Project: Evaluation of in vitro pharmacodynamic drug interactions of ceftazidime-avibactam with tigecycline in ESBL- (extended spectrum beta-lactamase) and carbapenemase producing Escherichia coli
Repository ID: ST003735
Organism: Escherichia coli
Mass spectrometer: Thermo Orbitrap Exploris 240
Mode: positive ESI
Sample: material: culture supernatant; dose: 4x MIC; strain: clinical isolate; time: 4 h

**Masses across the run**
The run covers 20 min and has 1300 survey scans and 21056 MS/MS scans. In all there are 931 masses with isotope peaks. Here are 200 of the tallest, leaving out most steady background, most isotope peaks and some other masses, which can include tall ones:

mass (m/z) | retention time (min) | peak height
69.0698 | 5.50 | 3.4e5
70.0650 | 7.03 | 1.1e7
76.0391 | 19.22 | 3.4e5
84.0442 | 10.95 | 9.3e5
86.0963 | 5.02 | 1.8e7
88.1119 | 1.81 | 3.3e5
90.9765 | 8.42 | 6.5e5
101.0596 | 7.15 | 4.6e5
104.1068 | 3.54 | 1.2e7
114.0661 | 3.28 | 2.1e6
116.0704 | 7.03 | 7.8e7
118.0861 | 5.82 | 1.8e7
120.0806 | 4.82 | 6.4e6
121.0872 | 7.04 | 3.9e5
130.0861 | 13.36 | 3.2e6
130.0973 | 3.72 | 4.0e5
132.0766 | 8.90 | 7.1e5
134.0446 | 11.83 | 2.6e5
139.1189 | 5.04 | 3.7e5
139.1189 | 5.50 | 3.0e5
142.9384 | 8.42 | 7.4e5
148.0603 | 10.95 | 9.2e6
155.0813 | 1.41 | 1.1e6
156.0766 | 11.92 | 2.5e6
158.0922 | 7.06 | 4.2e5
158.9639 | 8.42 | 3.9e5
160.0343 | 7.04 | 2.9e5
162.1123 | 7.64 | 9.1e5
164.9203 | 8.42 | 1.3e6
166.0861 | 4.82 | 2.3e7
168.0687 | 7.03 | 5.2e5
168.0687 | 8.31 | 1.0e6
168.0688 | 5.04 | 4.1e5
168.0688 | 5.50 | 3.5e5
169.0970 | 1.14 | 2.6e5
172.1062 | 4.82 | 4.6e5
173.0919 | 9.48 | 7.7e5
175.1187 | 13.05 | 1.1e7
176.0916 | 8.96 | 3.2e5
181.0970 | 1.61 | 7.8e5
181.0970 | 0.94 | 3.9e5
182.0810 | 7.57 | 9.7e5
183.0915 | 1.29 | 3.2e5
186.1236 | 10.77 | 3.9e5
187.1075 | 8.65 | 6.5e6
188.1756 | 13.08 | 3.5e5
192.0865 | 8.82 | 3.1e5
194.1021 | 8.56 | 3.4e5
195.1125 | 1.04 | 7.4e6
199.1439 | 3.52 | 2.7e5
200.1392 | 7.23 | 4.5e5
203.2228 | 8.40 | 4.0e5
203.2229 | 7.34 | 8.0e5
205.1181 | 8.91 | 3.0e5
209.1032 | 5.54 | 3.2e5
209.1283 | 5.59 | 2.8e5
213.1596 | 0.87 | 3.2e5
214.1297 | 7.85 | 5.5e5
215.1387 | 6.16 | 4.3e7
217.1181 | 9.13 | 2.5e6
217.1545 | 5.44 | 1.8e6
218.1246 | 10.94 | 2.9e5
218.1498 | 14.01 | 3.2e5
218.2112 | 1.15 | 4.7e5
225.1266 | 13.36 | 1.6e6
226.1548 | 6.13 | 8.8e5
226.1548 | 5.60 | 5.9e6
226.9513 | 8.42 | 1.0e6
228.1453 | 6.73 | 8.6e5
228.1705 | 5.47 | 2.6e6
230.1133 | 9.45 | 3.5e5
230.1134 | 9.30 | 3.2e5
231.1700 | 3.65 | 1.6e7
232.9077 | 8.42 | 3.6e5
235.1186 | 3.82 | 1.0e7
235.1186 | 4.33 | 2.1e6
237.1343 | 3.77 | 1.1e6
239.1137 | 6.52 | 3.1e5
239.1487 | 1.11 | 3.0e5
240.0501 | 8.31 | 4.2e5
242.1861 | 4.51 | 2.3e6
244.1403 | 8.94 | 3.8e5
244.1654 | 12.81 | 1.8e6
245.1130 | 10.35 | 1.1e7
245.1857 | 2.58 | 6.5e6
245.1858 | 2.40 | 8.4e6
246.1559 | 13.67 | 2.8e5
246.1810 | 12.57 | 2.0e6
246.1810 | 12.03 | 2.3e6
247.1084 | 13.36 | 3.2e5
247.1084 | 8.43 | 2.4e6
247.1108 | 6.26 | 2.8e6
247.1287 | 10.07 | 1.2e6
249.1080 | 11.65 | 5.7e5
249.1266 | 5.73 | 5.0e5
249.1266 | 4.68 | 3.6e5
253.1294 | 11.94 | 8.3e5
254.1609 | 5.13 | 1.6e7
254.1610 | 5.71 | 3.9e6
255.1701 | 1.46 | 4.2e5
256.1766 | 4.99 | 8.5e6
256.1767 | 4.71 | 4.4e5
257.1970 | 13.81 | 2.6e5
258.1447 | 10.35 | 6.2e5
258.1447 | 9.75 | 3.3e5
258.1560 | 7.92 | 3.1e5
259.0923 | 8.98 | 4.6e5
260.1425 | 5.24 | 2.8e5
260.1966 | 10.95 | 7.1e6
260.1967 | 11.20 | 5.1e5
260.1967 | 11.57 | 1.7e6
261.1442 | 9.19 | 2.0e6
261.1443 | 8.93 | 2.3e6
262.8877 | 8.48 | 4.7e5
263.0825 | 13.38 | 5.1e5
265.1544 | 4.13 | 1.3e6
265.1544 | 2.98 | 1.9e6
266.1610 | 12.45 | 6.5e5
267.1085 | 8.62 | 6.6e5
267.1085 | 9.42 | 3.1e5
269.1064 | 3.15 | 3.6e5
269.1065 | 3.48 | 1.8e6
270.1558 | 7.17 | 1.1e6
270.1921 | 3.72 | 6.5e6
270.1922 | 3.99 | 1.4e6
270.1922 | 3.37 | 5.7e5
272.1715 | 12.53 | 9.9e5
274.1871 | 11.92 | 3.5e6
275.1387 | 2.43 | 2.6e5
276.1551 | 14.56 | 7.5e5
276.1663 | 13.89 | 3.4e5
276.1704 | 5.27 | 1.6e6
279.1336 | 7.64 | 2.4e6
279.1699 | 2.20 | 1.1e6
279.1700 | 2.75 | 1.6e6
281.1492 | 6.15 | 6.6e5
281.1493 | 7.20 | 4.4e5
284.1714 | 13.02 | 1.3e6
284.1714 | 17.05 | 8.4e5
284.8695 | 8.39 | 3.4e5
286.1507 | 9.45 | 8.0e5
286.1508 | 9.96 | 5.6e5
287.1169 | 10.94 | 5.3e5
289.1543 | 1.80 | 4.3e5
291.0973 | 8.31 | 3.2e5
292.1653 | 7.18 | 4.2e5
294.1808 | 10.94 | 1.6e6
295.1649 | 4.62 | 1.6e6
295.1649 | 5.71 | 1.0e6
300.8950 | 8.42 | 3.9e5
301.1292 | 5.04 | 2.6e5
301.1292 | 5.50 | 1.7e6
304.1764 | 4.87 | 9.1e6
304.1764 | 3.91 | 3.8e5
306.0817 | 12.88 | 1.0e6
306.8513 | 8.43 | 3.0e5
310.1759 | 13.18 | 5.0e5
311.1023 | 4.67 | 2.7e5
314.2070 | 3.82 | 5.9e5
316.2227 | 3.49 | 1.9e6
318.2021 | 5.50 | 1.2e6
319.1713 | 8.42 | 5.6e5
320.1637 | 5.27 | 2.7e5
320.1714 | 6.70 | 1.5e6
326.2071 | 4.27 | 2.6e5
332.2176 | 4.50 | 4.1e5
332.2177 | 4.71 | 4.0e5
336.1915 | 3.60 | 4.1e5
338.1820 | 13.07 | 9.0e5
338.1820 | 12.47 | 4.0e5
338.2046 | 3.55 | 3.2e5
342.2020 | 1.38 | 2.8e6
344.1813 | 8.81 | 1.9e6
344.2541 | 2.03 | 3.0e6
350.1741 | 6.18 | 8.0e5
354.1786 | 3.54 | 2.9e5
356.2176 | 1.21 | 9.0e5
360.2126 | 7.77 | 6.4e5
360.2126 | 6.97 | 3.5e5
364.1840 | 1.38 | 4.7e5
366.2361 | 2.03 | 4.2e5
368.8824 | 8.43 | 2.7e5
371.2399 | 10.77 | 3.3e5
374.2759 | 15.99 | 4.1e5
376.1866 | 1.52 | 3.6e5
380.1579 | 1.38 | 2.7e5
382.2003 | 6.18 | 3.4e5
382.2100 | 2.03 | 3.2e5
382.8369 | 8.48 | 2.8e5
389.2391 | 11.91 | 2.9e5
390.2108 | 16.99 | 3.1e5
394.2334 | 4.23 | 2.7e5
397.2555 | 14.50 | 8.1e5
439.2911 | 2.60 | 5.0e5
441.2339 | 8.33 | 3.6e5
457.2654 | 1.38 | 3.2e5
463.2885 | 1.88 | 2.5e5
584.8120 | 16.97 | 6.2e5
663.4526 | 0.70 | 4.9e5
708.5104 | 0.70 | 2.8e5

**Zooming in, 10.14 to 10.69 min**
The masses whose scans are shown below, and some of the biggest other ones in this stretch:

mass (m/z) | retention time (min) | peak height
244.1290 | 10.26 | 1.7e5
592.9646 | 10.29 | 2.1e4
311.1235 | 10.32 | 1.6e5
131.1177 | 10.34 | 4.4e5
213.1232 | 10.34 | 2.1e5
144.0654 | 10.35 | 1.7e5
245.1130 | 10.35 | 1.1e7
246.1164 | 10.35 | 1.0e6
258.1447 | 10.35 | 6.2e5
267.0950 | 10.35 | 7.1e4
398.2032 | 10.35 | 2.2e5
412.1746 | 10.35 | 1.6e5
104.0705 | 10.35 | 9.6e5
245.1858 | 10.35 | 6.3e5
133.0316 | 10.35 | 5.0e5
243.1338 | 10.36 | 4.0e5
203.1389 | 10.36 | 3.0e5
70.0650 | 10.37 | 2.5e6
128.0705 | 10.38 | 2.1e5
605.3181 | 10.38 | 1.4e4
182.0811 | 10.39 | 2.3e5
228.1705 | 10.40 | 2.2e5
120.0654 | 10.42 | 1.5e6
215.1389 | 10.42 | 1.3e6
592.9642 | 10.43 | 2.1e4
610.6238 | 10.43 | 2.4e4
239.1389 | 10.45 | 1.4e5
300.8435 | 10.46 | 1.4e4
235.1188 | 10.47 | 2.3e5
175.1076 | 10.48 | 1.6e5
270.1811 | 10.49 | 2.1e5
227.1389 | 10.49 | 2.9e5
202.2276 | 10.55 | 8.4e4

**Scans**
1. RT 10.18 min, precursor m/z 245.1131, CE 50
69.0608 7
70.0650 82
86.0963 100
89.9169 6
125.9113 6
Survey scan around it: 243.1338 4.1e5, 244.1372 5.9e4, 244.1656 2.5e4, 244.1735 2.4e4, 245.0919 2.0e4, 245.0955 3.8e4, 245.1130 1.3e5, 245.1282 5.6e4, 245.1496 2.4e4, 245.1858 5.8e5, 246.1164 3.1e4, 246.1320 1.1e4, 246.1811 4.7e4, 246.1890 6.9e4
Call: Ion formula C10H17N2O5+; adduct and structure open. A better scan would help confirm this. Estimated probability 0.94. The spectrum may be mixed.
Assigned peaks: m/z 70.0650 C4H8N+; m/z 86.0963 C5H12N+
Ranked candidates for C10H16N2O5 [M+H]+: Prolylglutamic acid, O=C(O)CCC(NC(=O)C1CCCN1)C(=O)O (0.30); other (0.70)

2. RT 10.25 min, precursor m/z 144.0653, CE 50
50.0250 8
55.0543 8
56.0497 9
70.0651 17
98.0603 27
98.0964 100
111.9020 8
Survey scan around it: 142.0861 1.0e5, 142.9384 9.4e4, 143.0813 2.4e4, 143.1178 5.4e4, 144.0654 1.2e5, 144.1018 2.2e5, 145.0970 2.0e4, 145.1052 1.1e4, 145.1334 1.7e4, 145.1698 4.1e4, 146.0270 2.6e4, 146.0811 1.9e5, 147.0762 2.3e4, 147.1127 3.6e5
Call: C6H10NO3+; most likely C6H9NO3 as [M+H]+. No structure assigned. Much of the strong signal is not assigned to this ion. The spectrum may be mixed.

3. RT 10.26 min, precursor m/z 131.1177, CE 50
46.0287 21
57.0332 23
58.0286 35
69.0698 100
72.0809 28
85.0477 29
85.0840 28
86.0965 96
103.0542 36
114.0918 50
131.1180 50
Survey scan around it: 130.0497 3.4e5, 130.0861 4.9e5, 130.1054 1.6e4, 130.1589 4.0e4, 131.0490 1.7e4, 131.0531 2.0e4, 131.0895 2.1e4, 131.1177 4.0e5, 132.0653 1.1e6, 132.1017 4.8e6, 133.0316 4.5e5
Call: C6H15N2O+; most likely C6H14N2O as [M+H]+. No structure assigned. Estimated probability 0.97.
Assigned peaks: m/z 46.0287 CH4NO+ (loss of C5H11N); m/z 57.0332 C3H5O+ (loss of C3H10N2); m/z 58.0286 C2H4NO+ (loss of C4H11N); m/z 69.0698 C5H9+ (loss of CH6N2O); m/z 72.0809 C4H10N+ (loss of C2H5NO); m/z 86.0965 C5H12N+ (loss of CH3NO); m/z 114.0918 C6H12NO+ (loss of NH3); m/z 131.1180 C6H15N2O+ (precursor)
Ranked candidates for C6H14N2O [M+H]+: N-(5-aminopentyl)formamide, NCCCCCNC=O (0.45); other (0.55)

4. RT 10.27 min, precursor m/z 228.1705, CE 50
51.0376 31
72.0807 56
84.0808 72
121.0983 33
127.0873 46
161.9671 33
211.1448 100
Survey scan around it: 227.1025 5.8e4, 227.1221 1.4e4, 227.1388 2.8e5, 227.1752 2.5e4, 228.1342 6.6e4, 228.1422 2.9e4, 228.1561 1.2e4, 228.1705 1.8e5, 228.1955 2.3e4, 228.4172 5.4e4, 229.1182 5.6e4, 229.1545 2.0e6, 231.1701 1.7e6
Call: Ion formula C11H22N3O2+; adduct and structure open. Estimated probability 0.97.
Assigned peaks: m/z 72.0807 C4H10N+; m/z 84.0808 C5H10N+; m/z 127.0873 C6H11N2O+; m/z 211.1448 C11H19N2O2+ (loss of NH3)

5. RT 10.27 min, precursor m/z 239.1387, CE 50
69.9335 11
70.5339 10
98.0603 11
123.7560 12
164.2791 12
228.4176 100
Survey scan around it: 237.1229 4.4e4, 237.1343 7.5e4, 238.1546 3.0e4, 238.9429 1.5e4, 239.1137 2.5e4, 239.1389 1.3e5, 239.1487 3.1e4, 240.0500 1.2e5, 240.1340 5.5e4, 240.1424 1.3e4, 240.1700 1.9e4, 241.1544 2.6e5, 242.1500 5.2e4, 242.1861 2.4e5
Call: Best ion formula, uncertain: C12H19N2O3+. A better scan would help confirm this. Much of the strong signal is not assigned to this ion.

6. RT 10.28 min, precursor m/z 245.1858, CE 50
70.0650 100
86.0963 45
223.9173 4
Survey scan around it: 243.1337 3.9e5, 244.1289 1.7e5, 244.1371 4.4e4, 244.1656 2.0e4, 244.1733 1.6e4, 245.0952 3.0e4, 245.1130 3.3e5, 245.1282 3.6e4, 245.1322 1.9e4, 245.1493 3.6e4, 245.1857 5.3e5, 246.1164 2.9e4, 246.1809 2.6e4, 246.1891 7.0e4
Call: C12H25N2O3+; most likely C12H24N2O3 as [M+H]+. No structure assigned. Estimated probability 0.94.
Assigned peaks: m/z 70.0650 C4H8N+; m/z 86.0963 C5H12N+

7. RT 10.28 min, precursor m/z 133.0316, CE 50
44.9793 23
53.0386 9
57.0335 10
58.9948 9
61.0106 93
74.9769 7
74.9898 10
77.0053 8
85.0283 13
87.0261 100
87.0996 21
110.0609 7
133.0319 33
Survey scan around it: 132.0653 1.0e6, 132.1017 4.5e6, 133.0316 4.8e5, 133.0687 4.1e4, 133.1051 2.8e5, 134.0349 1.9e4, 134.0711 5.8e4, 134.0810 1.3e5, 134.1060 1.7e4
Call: Ion formula C5H9O2S+; adduct and structure open. Estimated probability 1.00.
Assigned peaks: m/z 44.9793 CHS+ (loss of C4H8O2); m/z 53.0386 C4H5+ (loss of CH4O2S); m/z 57.0335 C3H5O+ (loss of C2H4OS); m/z 58.9948 C2H3S+ (loss of C3H6O2); m/z 61.0106 C2H5S+ (loss of C3H4O2); m/z 74.9898 C2H3OS+ (loss of C3H6O); m/z 77.0053 C2H5OS+ (loss of C3H4O); m/z 85.0283 C4H5O2+ (loss of CH4S); m/z 87.0261 C4H7S+ (loss of CH2O2); m/z 133.0319 C5H9O2S+ (precursor)

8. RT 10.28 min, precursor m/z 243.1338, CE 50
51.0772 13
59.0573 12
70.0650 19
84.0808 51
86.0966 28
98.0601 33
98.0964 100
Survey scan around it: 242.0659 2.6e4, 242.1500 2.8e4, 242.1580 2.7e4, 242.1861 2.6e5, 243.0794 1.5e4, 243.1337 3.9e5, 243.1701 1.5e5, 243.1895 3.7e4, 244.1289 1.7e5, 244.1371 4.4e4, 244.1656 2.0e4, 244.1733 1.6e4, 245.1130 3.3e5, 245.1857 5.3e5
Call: Ion formula C11H19N2O4+; adduct and structure open. Estimated probability 0.99.
Assigned peaks: m/z 70.0650 C4H8N+; m/z 84.0808 C5H10N+; m/z 86.0966 C5H12N+; m/z 98.0601 C5H8NO+; m/z 98.0964 C6H12N+

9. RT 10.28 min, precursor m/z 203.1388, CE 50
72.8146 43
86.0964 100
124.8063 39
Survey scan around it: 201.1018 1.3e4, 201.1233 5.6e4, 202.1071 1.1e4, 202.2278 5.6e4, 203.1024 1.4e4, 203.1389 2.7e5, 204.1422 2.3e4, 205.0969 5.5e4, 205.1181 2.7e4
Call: C9H19N2O3+; most likely C9H18N2O3 as [M+H]+. No structure assigned. A better scan would help confirm this. Estimated probability 0.92.
Assigned peaks: m/z 86.0964 C5H12N+
Ranked candidates for C9H18N2O3 [M+H]+: Ala-Leu, CC(C)CC(NC(=O)C(C)N)C(=O)O (0.48); Ala-Ile, CCC(C)C(NC(=O)C(C)N)C(=O)O (0.09); other (0.43)

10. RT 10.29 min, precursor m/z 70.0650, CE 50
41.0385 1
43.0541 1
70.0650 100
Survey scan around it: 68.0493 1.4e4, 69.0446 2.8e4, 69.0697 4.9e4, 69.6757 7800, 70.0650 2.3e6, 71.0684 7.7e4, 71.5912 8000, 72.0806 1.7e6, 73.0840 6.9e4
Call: Ion formula C4H8N+; adduct and structure open. Estimated probability 0.98.
Assigned peaks: m/z 41.0385 C3H5+ (loss of CH3N); m/z 43.0541 C3H7+ (loss of HCN); m/z 70.0650 C4H8N+ (precursor)

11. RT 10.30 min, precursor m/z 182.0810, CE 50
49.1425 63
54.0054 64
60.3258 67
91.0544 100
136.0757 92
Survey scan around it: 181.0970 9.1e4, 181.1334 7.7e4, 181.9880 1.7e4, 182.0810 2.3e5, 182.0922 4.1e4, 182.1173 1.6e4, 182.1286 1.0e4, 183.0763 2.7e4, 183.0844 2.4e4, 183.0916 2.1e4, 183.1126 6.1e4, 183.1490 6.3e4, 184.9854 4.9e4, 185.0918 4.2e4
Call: C9H12NO3+; most likely C9H11NO3 as [M+H]+. No structure assigned. Much of the strong signal is not assigned to this ion.

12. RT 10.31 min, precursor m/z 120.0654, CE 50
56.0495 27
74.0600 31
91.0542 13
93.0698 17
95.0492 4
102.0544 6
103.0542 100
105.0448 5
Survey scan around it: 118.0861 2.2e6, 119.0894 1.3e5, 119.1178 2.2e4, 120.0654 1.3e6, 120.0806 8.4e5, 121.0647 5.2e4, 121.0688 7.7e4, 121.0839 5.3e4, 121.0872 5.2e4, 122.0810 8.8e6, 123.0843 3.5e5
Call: Ion formula C4H10NO3+; adduct and structure open.

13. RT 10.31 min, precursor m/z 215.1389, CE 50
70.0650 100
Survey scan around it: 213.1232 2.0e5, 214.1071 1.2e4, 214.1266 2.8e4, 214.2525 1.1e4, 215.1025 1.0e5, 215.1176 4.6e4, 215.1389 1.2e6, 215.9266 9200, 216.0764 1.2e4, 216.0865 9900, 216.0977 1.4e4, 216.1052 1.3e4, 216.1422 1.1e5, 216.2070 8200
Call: Likely H-Pro-Val-OH, CC(C)C(NC(=O)C1CCCN1)C(=O)O or a close isomer (C10H18N2O3, [M+H]+). Estimated probability 0.78.
Assigned peaks: m/z 70.0650 C4H8N+

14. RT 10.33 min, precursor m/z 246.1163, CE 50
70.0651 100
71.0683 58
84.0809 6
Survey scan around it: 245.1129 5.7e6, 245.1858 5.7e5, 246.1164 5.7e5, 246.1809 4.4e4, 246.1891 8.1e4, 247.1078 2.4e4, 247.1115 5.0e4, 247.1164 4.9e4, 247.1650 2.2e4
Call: C10H17N2O5+; most likely C10H16N2O5 as [M+H]+. No structure assigned. Estimated probability 0.74. Class: Carboxylic acids and derivatives. What was isolated is the M+1 isotope of that ion.

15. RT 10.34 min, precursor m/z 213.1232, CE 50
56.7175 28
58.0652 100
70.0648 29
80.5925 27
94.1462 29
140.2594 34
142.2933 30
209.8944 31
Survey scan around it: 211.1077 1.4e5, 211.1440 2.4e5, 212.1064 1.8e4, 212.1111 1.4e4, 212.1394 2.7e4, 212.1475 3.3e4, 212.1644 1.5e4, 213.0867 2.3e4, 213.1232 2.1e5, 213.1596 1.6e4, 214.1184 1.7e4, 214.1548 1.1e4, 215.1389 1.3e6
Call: Best ion formula, uncertain: C10H17N2O3+. Much of the strong signal is not assigned to this ion.

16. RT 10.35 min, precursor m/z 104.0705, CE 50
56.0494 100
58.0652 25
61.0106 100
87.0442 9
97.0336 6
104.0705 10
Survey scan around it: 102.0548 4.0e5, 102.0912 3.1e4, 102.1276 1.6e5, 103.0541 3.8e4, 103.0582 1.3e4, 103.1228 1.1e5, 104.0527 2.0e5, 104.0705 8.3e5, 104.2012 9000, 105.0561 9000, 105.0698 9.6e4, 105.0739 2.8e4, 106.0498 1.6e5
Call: C4H10NO2+; most likely C4H9NO2 as [M+H]+. No structure assigned. Estimated probability 0.86.
Assigned peaks: m/z 56.0494 C3H6N+ (loss of CH4O2); m/z 58.0652 C3H8N+ (loss of CH2O2); m/z 87.0442 C4H7O2+ (loss of NH3); m/z 104.0705 C4H10NO2+ (precursor)
Ranked candidates for C4H9NO2 [M+H]+: (3-aminooxetan-3-yl)methanol, NC1(CO)COC1 (0.11); other (0.89)

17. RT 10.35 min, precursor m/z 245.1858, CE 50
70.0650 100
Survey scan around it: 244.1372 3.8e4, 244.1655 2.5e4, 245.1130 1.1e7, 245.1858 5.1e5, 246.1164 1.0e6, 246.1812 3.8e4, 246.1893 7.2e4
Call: Ion formula C12H25N2O3+; adduct and structure open. Estimated probability 0.96.
Assigned peaks: m/z 70.0650 C4H8N+

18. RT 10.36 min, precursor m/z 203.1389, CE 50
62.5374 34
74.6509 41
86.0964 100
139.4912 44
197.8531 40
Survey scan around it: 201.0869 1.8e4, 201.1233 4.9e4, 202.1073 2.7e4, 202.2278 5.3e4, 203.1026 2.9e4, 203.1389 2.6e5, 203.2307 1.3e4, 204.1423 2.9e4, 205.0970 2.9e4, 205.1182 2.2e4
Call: Ion formula C9H19N2O3+; adduct and structure open. A better scan would help confirm this. Much of the strong signal is not assigned to this ion.

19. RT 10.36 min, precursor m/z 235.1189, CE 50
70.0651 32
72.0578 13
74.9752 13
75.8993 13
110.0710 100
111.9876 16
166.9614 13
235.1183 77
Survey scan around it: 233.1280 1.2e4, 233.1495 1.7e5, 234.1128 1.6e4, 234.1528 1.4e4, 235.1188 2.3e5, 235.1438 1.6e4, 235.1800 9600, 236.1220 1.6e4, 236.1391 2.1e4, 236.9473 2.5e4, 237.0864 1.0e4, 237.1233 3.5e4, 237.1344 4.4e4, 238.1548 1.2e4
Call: Tentatively Cyclo(his-pro), O=C1C(Cc2cnc[nH]2)N=C(O)C2CCCN12 (C11H14N4O2, [M+H]+). Estimated probability 0.56.
Assigned peaks: m/z 70.0651 C4H8N+; m/z 110.0710 C5H8N3+; m/z 235.1183 C11H15N4O2+ (precursor)
Ranked candidates for C11H14N4O2 [M+H]+: Cyclo(his-pro), O=C1C(Cc2cnc[nH]2)N=C(O)C2CCCN12 (0.56); other (0.44)

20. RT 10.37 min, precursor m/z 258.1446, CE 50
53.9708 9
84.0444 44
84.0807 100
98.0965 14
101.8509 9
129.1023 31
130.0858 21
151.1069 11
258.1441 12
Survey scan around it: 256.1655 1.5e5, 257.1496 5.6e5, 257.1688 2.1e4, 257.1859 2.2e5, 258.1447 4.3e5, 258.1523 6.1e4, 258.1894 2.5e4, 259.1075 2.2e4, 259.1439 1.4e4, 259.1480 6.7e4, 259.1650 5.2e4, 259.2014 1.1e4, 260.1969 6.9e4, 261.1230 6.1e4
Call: Ion formula C11H20N3O4+; adduct and structure open. Estimated probability 1.00. Class: Carboxylic acids and derivatives.
Assigned peaks: m/z 84.0444 C4H6NO+; m/z 84.0807 C5H10N+; m/z 98.0965 C6H12N+; m/z 129.1023 C6H13N2O+; m/z 130.0858 C6H12NO2+; m/z 151.1069 C5H15N2O3+; m/z 258.1441 C11H20N3O4+ (precursor)

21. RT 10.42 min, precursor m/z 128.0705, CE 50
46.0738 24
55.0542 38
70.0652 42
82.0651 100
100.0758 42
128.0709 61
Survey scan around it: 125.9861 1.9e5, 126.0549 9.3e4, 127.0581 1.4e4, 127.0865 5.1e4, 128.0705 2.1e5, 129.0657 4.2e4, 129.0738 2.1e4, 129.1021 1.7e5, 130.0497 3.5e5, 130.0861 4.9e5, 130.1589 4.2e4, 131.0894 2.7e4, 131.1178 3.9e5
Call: C6H10NO2+; most likely C6H9NO2 as [M+H]+. No structure assigned. Estimated probability 0.75.
Assigned peaks: m/z 55.0542 C4H7+ (loss of C2H3NO2); m/z 70.0652 C4H8N+ (loss of C2H2O2); m/z 82.0651 C5H8N+ (loss of CH2O2); m/z 100.0758 C5H10NO+ (loss of CO); m/z 128.0709 C6H10NO2+ (precursor)

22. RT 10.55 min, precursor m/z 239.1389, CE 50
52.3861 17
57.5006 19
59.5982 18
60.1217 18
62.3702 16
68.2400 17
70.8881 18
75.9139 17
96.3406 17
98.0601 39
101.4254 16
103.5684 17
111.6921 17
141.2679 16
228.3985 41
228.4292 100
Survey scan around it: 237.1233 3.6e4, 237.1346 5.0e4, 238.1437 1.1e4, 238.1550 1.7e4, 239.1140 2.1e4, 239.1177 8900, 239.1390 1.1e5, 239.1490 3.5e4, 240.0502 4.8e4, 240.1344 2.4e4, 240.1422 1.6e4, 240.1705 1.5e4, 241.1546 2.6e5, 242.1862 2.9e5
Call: Best ion formula, uncertain: C12H19N2O3+. A better scan would help confirm this. Much of the strong signal is not assigned to this ion.

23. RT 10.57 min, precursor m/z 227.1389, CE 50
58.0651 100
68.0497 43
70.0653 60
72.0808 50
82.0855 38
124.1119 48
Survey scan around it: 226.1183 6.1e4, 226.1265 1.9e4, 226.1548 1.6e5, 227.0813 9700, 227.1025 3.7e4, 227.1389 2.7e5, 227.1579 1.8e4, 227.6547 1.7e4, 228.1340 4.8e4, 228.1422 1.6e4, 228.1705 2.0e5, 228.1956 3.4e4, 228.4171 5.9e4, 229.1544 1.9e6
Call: C11H19N2O3+; most likely C11H18N2O3 as [M+H]+. No structure assigned. Estimated probability 0.70.
Assigned peaks: m/z 58.0651 C3H8N+; m/z 68.0497 C4H6N+; m/z 70.0653 C4H8N+; m/z 72.0808 C4H10N+; m/z 124.1119 C8H14N+

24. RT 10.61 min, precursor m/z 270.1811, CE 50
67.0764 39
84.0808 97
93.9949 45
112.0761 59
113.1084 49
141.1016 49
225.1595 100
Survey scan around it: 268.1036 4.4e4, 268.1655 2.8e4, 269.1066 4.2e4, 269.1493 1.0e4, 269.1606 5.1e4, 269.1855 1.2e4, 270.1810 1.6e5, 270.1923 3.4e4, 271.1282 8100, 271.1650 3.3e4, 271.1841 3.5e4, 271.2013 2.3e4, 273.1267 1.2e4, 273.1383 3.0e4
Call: Best ion formula, uncertain: C13H24N3O3+. Estimated probability 0.71.
Assigned peaks: m/z 84.0808 C5H10N+; m/z 112.0761 C6H10NO+; m/z 141.1016 C7H13N2O+; m/z 225.1595 C12H21N2O2+ (loss of CH3NO)

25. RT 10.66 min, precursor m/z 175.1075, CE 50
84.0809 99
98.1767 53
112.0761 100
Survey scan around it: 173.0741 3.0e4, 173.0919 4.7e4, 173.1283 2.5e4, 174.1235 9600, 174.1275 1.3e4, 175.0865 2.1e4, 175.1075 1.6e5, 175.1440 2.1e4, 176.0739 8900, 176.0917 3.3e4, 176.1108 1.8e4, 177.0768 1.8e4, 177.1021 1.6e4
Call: Ion formula C7H15N2O3+; adduct and structure open. Estimated probability 0.99.
Assigned peaks: m/z 84.0809 C5H10N+ (loss of C2H5NO3); m/z 112.0761 C6H10NO+ (loss of CH5NO2)
Ranked candidates for C7H14N2O3 [M+H]+: N-epsilon-Formyl-L-lysine, NC(CCCCNC=O)C(=O)O (0.12); other (0.88)

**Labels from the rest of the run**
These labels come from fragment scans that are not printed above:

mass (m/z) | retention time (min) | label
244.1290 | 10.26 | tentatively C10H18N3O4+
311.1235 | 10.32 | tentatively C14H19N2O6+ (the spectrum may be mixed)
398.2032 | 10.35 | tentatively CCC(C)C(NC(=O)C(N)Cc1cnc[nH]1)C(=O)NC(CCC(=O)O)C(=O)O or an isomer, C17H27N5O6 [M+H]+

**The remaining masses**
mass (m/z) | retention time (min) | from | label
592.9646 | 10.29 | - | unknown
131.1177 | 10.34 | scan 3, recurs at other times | probably C6H14N2O [M+H]+ (perhaps background, or a peak's tail)
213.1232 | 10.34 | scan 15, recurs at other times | tentatively C10H17N2O3+ (the spectrum may be mixed) (perhaps background, or a peak's tail)
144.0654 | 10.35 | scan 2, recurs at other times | probably C6H9NO3 [M+H]+ (the spectrum may be mixed) (perhaps background, or a peak's tail)
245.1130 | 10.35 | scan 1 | probably C10H17N2O5+ (the spectrum may be mixed)
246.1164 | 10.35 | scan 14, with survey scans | probably an isotope peak of 245.1130
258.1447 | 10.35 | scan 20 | C11H20N3O4+
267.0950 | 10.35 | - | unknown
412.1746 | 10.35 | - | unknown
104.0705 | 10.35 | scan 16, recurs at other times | probably C4H9NO2 [M+H]+ (perhaps background, or a peak's tail)
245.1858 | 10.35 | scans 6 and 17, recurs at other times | probably C12H24N2O3 [M+H]+ (perhaps background, or a peak's tail)
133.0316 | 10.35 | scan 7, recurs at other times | C5H9O2S+ (perhaps background, or a peak's tail)
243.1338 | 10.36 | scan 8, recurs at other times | C11H19N2O4+ (perhaps background, or a peak's tail)
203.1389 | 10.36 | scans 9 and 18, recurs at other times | probably C9H18N2O3 [M+H]+ (perhaps background, or a peak's tail)
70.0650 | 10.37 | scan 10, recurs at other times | C4H8N+ (perhaps background, or a peak's tail)
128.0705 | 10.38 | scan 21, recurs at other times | probably C6H9NO2 [M+H]+ (perhaps background, or a peak's tail)
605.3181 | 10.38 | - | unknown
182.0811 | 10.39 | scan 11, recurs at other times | probably C9H11NO3 [M+H]+ (the spectrum may be mixed) (perhaps background, or a peak's tail)
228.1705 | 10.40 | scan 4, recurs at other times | C11H22N3O2+ (perhaps background, or a peak's tail)
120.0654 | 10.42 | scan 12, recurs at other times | probably C4H10NO3+ (perhaps background, or a peak's tail)
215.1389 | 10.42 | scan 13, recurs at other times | likely H-Pro-Val-OH or an isomer, C10H18N2O3 [M+H]+ (perhaps background, or a peak's tail)
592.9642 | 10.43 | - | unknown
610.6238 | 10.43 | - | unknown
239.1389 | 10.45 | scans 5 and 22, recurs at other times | tentatively C12H19N2O3+ (the spectrum may be mixed) (perhaps background, or a peak's tail)
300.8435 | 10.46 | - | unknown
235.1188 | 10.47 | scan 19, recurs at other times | tentatively Cyclo(his-pro), C11H14N4O2 [M+H]+ (perhaps background, or a peak's tail)
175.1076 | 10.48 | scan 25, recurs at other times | C7H15N2O3+ (perhaps background, or a peak's tail)
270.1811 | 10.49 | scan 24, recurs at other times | tentatively C13H24N3O3+ (perhaps background, or a peak's tail)
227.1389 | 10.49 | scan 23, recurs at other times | probably C11H18N2O3 [M+H]+ (perhaps background, or a peak's tail)
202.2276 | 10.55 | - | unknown